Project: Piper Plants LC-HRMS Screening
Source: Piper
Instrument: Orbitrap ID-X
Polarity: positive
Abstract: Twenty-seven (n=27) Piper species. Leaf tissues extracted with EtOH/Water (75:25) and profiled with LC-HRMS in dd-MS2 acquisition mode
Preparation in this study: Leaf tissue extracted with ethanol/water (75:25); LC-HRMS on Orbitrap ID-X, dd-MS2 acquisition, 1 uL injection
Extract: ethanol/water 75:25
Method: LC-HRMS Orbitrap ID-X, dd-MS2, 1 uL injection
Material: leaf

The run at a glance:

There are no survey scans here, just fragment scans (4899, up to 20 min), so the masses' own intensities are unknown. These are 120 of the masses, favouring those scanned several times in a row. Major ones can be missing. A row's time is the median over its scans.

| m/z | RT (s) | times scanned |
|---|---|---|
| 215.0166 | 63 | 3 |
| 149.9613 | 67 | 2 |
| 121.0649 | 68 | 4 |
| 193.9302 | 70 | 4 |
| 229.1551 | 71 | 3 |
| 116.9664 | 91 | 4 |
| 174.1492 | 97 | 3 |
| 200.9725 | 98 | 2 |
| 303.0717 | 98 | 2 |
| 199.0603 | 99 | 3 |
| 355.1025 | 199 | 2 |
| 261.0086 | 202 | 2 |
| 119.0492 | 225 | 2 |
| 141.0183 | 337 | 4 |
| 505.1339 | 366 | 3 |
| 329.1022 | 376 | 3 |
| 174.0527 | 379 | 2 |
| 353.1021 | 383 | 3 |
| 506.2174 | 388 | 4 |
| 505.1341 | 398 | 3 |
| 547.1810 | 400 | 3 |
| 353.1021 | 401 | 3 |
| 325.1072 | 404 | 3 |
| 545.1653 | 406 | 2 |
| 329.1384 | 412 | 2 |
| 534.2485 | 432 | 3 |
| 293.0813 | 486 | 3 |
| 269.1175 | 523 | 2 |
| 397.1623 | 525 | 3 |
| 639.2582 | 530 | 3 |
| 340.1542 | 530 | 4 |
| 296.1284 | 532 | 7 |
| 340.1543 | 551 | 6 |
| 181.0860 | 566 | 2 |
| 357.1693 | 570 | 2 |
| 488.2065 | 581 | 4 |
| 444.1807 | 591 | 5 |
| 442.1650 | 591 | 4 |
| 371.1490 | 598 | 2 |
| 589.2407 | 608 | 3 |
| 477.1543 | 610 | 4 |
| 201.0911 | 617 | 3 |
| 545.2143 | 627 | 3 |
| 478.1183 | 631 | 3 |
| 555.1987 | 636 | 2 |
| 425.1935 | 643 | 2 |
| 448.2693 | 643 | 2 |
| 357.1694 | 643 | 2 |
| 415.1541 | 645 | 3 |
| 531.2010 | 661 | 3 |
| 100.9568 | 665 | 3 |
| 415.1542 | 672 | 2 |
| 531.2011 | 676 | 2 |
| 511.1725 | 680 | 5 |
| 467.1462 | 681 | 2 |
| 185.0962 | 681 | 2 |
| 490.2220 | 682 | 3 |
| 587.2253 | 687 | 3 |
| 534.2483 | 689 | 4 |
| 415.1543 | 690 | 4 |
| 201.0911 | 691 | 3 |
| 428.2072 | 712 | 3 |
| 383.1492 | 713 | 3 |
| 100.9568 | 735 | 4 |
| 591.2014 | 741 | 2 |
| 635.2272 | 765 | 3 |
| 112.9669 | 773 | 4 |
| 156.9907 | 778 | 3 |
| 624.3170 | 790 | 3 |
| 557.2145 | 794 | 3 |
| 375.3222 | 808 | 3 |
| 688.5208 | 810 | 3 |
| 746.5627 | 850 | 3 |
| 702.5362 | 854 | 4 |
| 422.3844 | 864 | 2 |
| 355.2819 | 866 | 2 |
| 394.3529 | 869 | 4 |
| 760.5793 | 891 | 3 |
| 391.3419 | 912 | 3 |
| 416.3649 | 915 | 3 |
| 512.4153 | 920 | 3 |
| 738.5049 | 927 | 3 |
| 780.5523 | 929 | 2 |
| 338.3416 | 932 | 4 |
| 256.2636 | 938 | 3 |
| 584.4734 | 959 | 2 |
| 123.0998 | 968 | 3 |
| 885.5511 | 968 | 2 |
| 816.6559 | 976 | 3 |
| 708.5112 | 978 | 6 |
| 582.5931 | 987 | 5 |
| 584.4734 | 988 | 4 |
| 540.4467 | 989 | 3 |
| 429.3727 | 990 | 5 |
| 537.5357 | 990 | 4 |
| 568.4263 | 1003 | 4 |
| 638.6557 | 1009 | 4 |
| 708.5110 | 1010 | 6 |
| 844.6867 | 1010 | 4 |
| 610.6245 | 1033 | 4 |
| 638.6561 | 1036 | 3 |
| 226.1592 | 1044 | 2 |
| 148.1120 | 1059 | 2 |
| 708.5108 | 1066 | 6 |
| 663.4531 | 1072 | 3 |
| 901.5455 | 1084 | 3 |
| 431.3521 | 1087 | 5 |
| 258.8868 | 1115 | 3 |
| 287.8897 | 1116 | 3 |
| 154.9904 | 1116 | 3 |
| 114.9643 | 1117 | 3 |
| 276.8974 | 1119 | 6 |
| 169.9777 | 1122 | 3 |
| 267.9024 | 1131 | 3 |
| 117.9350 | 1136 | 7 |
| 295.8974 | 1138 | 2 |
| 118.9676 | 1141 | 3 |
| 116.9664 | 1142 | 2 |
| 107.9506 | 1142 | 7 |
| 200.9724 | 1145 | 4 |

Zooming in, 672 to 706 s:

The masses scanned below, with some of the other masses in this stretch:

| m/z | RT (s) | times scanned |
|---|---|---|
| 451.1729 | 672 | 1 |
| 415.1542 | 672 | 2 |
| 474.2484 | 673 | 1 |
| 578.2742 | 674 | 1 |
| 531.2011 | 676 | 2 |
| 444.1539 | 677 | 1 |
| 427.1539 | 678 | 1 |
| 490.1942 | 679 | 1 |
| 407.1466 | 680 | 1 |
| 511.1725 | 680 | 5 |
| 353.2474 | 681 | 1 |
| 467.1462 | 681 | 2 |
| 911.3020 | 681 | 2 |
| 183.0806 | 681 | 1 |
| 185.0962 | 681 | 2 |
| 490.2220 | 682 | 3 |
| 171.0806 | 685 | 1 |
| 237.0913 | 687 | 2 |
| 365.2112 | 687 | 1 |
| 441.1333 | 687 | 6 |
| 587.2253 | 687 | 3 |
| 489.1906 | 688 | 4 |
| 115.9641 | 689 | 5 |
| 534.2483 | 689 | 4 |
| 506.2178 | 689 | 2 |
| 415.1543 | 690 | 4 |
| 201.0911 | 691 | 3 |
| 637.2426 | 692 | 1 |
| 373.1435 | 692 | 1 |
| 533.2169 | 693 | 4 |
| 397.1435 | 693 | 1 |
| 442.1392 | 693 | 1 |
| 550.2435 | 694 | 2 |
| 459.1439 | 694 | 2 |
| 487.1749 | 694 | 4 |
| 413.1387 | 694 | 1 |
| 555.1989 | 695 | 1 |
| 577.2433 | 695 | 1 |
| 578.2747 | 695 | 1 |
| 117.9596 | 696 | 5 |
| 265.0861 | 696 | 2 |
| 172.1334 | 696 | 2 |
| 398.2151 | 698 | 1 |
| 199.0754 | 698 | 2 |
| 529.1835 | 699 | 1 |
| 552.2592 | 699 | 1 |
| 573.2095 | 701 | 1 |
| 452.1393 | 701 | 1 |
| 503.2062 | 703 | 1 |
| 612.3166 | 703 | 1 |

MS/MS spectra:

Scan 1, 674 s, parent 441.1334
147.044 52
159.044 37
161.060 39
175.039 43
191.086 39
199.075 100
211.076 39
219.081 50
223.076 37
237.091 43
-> Likely calcium adduct ion: CaC15H31NO9S+.

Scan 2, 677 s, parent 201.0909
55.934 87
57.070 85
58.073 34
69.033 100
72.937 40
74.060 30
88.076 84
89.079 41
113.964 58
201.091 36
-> Composition C13H13O2+; not identified further. A better scan would help confirm this. Some main peaks are unassigned, so the spectrum may be mixed.

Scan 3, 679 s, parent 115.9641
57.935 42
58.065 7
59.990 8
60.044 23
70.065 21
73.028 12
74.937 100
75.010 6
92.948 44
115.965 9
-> Likely nickel adduct ion: NiC2H4NO+.

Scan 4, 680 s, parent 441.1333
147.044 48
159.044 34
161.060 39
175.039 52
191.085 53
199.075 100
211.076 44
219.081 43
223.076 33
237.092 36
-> Likely calcium adduct ion: CaC15H31NO9S+.

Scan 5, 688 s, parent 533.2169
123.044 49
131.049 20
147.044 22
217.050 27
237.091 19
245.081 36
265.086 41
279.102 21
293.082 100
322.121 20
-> Ranked ion formulas (unconfirmed): C31H33O8+, score 0.82. Assuming C31H33O8+: fragments: 293.082 C18H13O4+, 279.102 C18H15O3+, 265.086 C17H13O3+, 245.081 C14H13O4+, 237.091 C16H13O2+, 217.050 C12H9O4+, 147.044 C9H7O2+, 131.049 C9H7O+, 123.044 C7H7O2+.

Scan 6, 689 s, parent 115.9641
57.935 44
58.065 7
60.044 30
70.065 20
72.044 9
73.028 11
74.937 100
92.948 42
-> Likely nickel adduct ion: NiC2H4NO+.

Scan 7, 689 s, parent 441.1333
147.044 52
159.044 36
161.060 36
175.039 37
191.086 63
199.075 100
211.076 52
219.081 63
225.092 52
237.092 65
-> Likely calcium adduct ion: CaC15H31NO9S+.

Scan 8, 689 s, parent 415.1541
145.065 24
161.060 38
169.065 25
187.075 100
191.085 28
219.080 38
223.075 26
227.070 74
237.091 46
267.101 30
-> Best ion formula, uncertain: C26H23O5+.
Peak assignments: 145.065 C10H9O+ | 161.060 C10H9O2+ | 169.065 C12H9O+ | 187.075 C12H11O2+ | 191.085 C15H11+ | 219.080 C16H11O+ | 223.075 C15H11O2+ | 227.070 C14H11O3+ | 237.091 C16H13O2+ | 267.101 C17H15O3+

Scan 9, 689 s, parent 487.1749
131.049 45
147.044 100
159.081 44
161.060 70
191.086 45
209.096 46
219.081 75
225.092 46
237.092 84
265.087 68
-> Unassigned.

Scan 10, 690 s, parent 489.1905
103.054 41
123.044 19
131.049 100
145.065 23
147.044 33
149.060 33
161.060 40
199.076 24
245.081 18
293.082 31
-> Likely calcium adduct ion: CaC17H39NO10S+.

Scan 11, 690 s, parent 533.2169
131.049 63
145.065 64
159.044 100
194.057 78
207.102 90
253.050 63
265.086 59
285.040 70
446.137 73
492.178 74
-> Ranked ion formulas (unconfirmed): C31H33O8+, score 0.79. Assuming C31H33O8+: fragments: 285.040 C15H9O6+, 265.086 C17H13O3+, 253.050 C15H9O4+, 207.102 C12H15O3+, 159.044 C10H7O2+, 145.065 C10H9O+, 131.049 C9H7O+.

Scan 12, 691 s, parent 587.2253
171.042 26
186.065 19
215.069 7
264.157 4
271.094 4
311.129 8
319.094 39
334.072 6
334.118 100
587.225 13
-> Not annotated.

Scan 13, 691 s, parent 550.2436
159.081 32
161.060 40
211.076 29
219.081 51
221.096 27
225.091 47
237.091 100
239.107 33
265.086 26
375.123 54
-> Ranked ion formulas (unconfirmed): C31H36NO8+, score 0.79. Assuming C31H36NO8+: fragment formulas: 375.123 C23H19O5+, 265.086 C17H13O3+, 239.107 C16H15O2+, 237.091 C16H13O2+, 225.091 C15H13O2+, 221.096 C16H13O+, 219.081 C16H11O+, 211.076 C14H11O2+, 161.060 C10H9O2+, 159.081 C11H11O+.

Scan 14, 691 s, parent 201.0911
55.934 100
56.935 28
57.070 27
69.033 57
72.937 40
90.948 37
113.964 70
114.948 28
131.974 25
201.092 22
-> Best ion formula, uncertain: C13H13O2+. A better scan would help confirm this. Some main peaks are unassigned, so the spectrum may be mixed.

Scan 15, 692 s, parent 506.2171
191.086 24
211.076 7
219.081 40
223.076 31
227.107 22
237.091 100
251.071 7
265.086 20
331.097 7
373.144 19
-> Ranked ion formulas (unconfirmed): C29H32NO7+, score 0.81; C21H36N3O9S+, score 0.09. The first would be C29H31NO7 as [M+H]+. Assuming C29H32NO7+: fragments: 373.144 C24H21O4+, 331.097 C21H15O4+, 265.086 C17H13O3+, 251.071 C16H11O3+, 237.091 C16H13O2+, 227.107 C15H15O2+, 223.076 C15H11O2+, 219.081 C16H11O+, 211.076 C14H11O2+, 191.086 C15H11+.

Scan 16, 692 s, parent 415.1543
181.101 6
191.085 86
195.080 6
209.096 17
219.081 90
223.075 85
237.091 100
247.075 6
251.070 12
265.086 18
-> Ion C26H23O5+, likely [M+H]+ of C26H22O5; structure open.
Peak assignments: 181.101 C14H13+ | 191.085 C15H11+ | 195.080 C14H11O+ | 209.096 C15H13O+ | 219.081 C16H11O+ | 223.075 C15H11O2+ | 237.091 C16H13O2+ | 247.075 C17H11O2+ | 251.070 C16H11O3+ | 265.086 C17H13O3+

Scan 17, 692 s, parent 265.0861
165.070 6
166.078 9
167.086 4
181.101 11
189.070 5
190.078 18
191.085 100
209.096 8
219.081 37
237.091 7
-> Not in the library, but it fragments like Dihydrotanshinone i (Cc1cccc2c3c(ccc12)C1=C(C(=O)C3=O)C(C)CO1) offset by -14.0157 = -CH2. Formula C17H12O3, [M+H]+. Treat the relationship as a lead only.
Peak assignments: 165.070 C13H9+ | 167.086 C13H11+ loss of C4H2O3 | 181.101 C14H13+ loss of C3O3 | 189.070 C15H9+ loss of C2H4O3 | 190.078 C15H10+• | 191.085 C15H11+ loss of C2H2O3 | 209.096 C15H13O+ loss of C2O2 | 219.081 C16H11O+ loss of CH2O2 | 237.091 C16H13O2+ loss of CO

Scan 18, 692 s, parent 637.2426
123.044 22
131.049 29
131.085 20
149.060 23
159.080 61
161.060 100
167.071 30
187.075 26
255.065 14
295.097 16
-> Ranked ion formulas (unconfirmed): C38H37O9+, score 0.48; C24H42N2NaO16+, score 0.09. By mass alone: 167.071 C9H11O3+, 131.085 C10H11+, 123.044 C7H7O2+.

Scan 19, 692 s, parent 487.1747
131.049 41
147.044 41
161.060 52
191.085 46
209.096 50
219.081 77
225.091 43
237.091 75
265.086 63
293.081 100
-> Ranked ion formulas (unconfirmed): C29H27O7+, score 0.73; C21H31N2O9S+, score 0.09. Assuming C29H27O7+: fragment formulas: 293.081 C18H13O4+, 265.086 C17H13O3+, 237.091 C16H13O2+, 225.091 C15H13O2+, 219.081 C16H11O+, 209.096 C15H13O+, 191.085 C15H11+, 161.060 C10H9O2+, 147.044 C9H7O2+, 131.049 C9H7O+.

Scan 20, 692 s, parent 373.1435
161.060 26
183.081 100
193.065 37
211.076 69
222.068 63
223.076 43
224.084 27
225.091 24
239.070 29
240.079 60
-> Best ion formula, uncertain: C24H21O4+.
Peak assignments: 161.060 C10H9O2+ | 183.081 C13H11O+ | 193.065 C14H9O+ | 211.076 C14H11O2+ | 222.068 C15H10O2+• | 223.076 C15H11O2+ | 224.084 C15H12O2+• | 225.091 C15H13O2+ | 239.070 C15H11O3+ | 240.079 C15H12O3+•

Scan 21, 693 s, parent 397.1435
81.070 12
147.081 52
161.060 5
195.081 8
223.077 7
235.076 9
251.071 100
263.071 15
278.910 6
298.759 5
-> Best ion formula, uncertain: C26H21O4+.
Peak assignments: 81.070 C6H9+ | 147.081 C10H11O+ | 161.060 C10H9O2+ | 195.081 C14H11O+ | 235.076 C16H11O2+ | 251.071 C16H11O3+ | 263.071 C17H11O3+

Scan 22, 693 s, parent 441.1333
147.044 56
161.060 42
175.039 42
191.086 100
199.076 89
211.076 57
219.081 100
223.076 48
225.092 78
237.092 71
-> Likely calcium adduct ion: CaC15H31NO9S+.

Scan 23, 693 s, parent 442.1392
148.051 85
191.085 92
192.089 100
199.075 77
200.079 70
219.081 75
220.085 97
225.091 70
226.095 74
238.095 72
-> Unassigned.

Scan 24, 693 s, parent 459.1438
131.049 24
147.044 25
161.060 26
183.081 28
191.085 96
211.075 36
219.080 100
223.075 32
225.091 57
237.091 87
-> Ion C27H23O7+, likely [M+H]+ of C27H22O7; structure open.
Peak assignments: 131.049 C9H7O+ | 147.044 C9H7O2+ | 161.060 C10H9O2+ | 183.081 C13H11O+ | 191.085 C15H11+ | 211.075 C14H11O2+ | 219.080 C16H11O+ | 223.075 C15H11O2+ | 225.091 C15H13O2+ | 237.091 C16H13O2+

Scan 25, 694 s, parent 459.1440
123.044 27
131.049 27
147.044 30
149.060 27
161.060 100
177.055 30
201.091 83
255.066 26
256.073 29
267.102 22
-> Ion C27H23O7+, likely [M+H]+ of C27H22O7; structure open. A better scan would help confirm this.
Peak assignments: 123.044 C7H7O2+ | 131.049 C9H7O+ | 147.044 C9H7O2+ | 149.060 C9H9O2+ | 161.060 C10H9O2+ | 177.055 C10H9O3+ | 201.091 C13H13O2+ | 255.066 C15H11O4+ | 256.073 C15H12O4+• | 267.102 C17H15O3+

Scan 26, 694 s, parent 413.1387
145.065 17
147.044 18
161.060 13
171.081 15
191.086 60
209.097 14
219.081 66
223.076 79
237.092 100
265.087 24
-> Best ion formula, uncertain: C26H21O5+.
Peak assignments: 145.065 C10H9O+ | 147.044 C9H7O2+ | 161.060 C10H9O2+ | 171.081 C12H11O+ | 191.086 C15H11+ | 209.097 C15H13O+ | 219.081 C16H11O+ | 223.076 C15H11O2+

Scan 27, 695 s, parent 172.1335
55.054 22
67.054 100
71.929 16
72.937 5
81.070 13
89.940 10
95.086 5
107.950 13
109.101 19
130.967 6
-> Composition C9H18NO2+; not identified further.
Peak assignments: 55.054 C4H7+ | 67.054 C5H7+ | 81.070 C6H9+ loss of C3H9NO2 | 95.086 C7H11+ loss of C2H7NO2 | 109.101 C8H13+ loss of CH5NO2

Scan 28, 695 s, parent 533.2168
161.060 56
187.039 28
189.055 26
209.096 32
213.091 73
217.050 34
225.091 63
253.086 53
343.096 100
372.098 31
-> Ranked ion formulas (unconfirmed): C31H33O8+, score 0.76; C23H37N2O10S+, score 0.12. Assuming C31H33O8+: fragments: 343.096 C22H15O4+, 253.086 C16H13O3+, 225.091 C15H13O2+, 217.050 C12H9O4+, 213.091 C14H13O2+, 209.096 C15H13O+, 189.055 C11H9O3+, 187.039 C11H7O3+, 161.060 C10H9O2+.

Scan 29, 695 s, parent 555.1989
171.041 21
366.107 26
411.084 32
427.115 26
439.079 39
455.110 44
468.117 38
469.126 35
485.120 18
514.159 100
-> Ranked ion formulas (unconfirmed): C26H36O11P+, score 0.33; C31H32NaO8+, score 0.20.

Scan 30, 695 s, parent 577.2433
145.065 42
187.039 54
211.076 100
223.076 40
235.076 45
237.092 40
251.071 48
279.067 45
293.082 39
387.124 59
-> Ranked ion formulas (unconfirmed): C28H42NaO9S+, score 0.12.

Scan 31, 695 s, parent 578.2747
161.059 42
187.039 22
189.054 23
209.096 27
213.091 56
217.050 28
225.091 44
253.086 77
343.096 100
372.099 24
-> Ranked ion formulas (unconfirmed): C33H40NO8+, score 0.68. Assuming C33H40NO8+: assigned product ions: 343.096 C22H15O4+, 253.086 C16H13O3+, 225.091 C15H13O2+, 217.050 C12H9O4+, 213.091 C14H13O2+, 209.096 C15H13O+, 189.054 C11H9O3+, 187.039 C11H7O3+, 161.059 C10H9O2+.

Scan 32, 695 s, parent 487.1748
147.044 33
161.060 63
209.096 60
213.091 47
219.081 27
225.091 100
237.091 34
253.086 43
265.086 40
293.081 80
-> Ranked ion formulas (unconfirmed): C29H27O7+, score 0.77; C21H31N2O9S+, score 0.10. Assuming C29H27O7+: fragment formulas: 293.081 C18H13O4+, 265.086 C17H13O3+, 253.086 C16H13O3+, 237.091 C16H13O2+, 225.091 C15H13O2+, 219.081 C16H11O+, 213.091 C14H13O2+, 209.096 C15H13O+, 161.060 C10H9O2+, 147.044 C9H7O2+.

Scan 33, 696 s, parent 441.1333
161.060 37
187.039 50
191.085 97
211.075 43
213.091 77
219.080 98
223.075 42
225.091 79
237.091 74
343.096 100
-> Likely calcium adduct ion: CaC15H31NO9S+.

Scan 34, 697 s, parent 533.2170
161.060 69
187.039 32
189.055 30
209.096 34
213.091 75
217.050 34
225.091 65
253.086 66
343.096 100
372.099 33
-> Ranked ion formulas (unconfirmed): C31H33O8+, score 0.85; C23H37N2O10S+, score 0.11. Assuming C31H33O8+: peaks explained: 343.096 C22H15O4+, 253.086 C16H13O3+, 225.091 C15H13O2+, 217.050 C12H9O4+, 213.091 C14H13O2+, 209.096 C15H13O+, 189.055 C11H9O3+, 187.039 C11H7O3+, 161.060 C10H9O2+.

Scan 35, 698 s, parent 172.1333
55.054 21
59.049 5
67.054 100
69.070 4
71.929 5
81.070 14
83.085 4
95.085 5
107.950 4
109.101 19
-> Composition C9H18NO2+; not identified further.
Peak assignments: 55.054 C4H7+ | 59.049 C3H7O+ | 67.054 C5H7+ | 81.070 C6H9+ loss of C3H9NO2 | 83.085 C6H11+ loss of C3H7NO2 | 95.085 C7H11+ loss of C2H7NO2 | 109.101 C8H13+ loss of CH5NO2

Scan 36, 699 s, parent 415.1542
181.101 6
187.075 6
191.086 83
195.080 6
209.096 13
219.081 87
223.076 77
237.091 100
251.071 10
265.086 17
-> Ion C26H23O5+, likely [M+H]+ of C26H22O5; structure open.
Peak assignments: 181.101 C14H13+ | 187.075 C12H11O2+ | 191.086 C15H11+ | 195.080 C14H11O+ | 209.096 C15H13O+ | 219.081 C16H11O+ | 223.076 C15H11O2+ | 237.091 C16H13O2+ | 251.071 C16H11O3+ | 265.086 C17H13O3+

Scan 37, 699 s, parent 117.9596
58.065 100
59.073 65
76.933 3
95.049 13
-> No confident match or formula.

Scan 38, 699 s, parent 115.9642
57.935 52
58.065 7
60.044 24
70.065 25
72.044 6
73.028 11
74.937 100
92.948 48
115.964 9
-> Likely nickel adduct ion: NiC2H4NO+.

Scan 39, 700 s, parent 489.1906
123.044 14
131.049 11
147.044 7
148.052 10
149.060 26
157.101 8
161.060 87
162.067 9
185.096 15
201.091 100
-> Best ion formula, uncertain: C29H29O7+.
Peak assignments: 123.044 C7H7O2+ | 131.049 C9H7O+ | 147.044 C9H7O2+ | 149.060 C9H9O2+ | 157.101 C12H13+ | 161.060 C10H9O2+ | 185.096 C13H13O+ | 201.091 C13H13O2+

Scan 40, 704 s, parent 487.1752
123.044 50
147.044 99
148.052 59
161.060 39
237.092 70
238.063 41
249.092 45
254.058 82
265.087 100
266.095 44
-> Likely calcium adduct ion: CaC17H37NO10S+.

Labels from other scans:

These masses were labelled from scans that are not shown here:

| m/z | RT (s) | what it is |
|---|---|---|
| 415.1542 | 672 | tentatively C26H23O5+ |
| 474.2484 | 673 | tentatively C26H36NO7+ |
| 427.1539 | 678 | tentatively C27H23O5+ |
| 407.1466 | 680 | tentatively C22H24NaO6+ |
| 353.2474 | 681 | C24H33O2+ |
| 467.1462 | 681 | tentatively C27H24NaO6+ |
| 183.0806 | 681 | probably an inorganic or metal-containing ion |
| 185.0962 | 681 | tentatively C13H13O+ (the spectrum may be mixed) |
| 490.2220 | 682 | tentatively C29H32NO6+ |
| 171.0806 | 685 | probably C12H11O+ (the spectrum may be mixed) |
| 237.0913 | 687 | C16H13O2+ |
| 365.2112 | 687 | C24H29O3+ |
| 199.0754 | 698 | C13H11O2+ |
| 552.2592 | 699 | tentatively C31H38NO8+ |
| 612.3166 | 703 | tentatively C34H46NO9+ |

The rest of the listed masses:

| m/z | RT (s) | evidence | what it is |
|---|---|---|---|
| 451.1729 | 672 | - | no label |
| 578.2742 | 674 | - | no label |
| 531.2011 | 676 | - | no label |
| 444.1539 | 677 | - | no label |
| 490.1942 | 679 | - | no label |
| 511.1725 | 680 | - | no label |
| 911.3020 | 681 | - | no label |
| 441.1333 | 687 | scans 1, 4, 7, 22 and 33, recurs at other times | probably a calcium adduct ion (perhaps background, or a peak's tail) |
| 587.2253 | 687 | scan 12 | no label |
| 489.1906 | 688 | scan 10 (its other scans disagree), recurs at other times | probably a calcium adduct ion (perhaps background, or a peak's tail) |
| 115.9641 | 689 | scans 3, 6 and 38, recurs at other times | probably a nickel adduct ion (perhaps background, or a peak's tail) |
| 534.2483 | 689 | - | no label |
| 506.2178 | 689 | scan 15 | no label |
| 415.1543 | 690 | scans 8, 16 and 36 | probably C26H22O5 [M+H]+ |
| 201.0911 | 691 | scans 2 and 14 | probably C13H13O2+ (the spectrum may be mixed) |
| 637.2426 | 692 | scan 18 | no label |
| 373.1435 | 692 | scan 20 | tentatively C24H21O4+ |
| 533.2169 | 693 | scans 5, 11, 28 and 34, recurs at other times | no label (perhaps background, or a peak's tail) |
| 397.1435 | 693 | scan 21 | tentatively C26H21O4+ |
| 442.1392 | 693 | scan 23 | no label |
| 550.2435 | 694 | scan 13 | no label |
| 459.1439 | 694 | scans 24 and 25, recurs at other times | probably C27H22O7 [M+H]+ (perhaps background, or a peak's tail) |
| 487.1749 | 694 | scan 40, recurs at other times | probably a calcium adduct ion (perhaps background, or a peak's tail) |
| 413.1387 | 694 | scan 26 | tentatively C26H21O5+ |
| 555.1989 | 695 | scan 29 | no label |
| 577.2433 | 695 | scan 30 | no label |
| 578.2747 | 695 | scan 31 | no label |
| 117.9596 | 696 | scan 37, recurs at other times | no label (perhaps background, or a peak's tail) |
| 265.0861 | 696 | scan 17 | probably C17H12O3 [M+H]+ |
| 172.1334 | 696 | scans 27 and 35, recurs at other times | C9H18NO2+ (perhaps background, or a peak's tail) |
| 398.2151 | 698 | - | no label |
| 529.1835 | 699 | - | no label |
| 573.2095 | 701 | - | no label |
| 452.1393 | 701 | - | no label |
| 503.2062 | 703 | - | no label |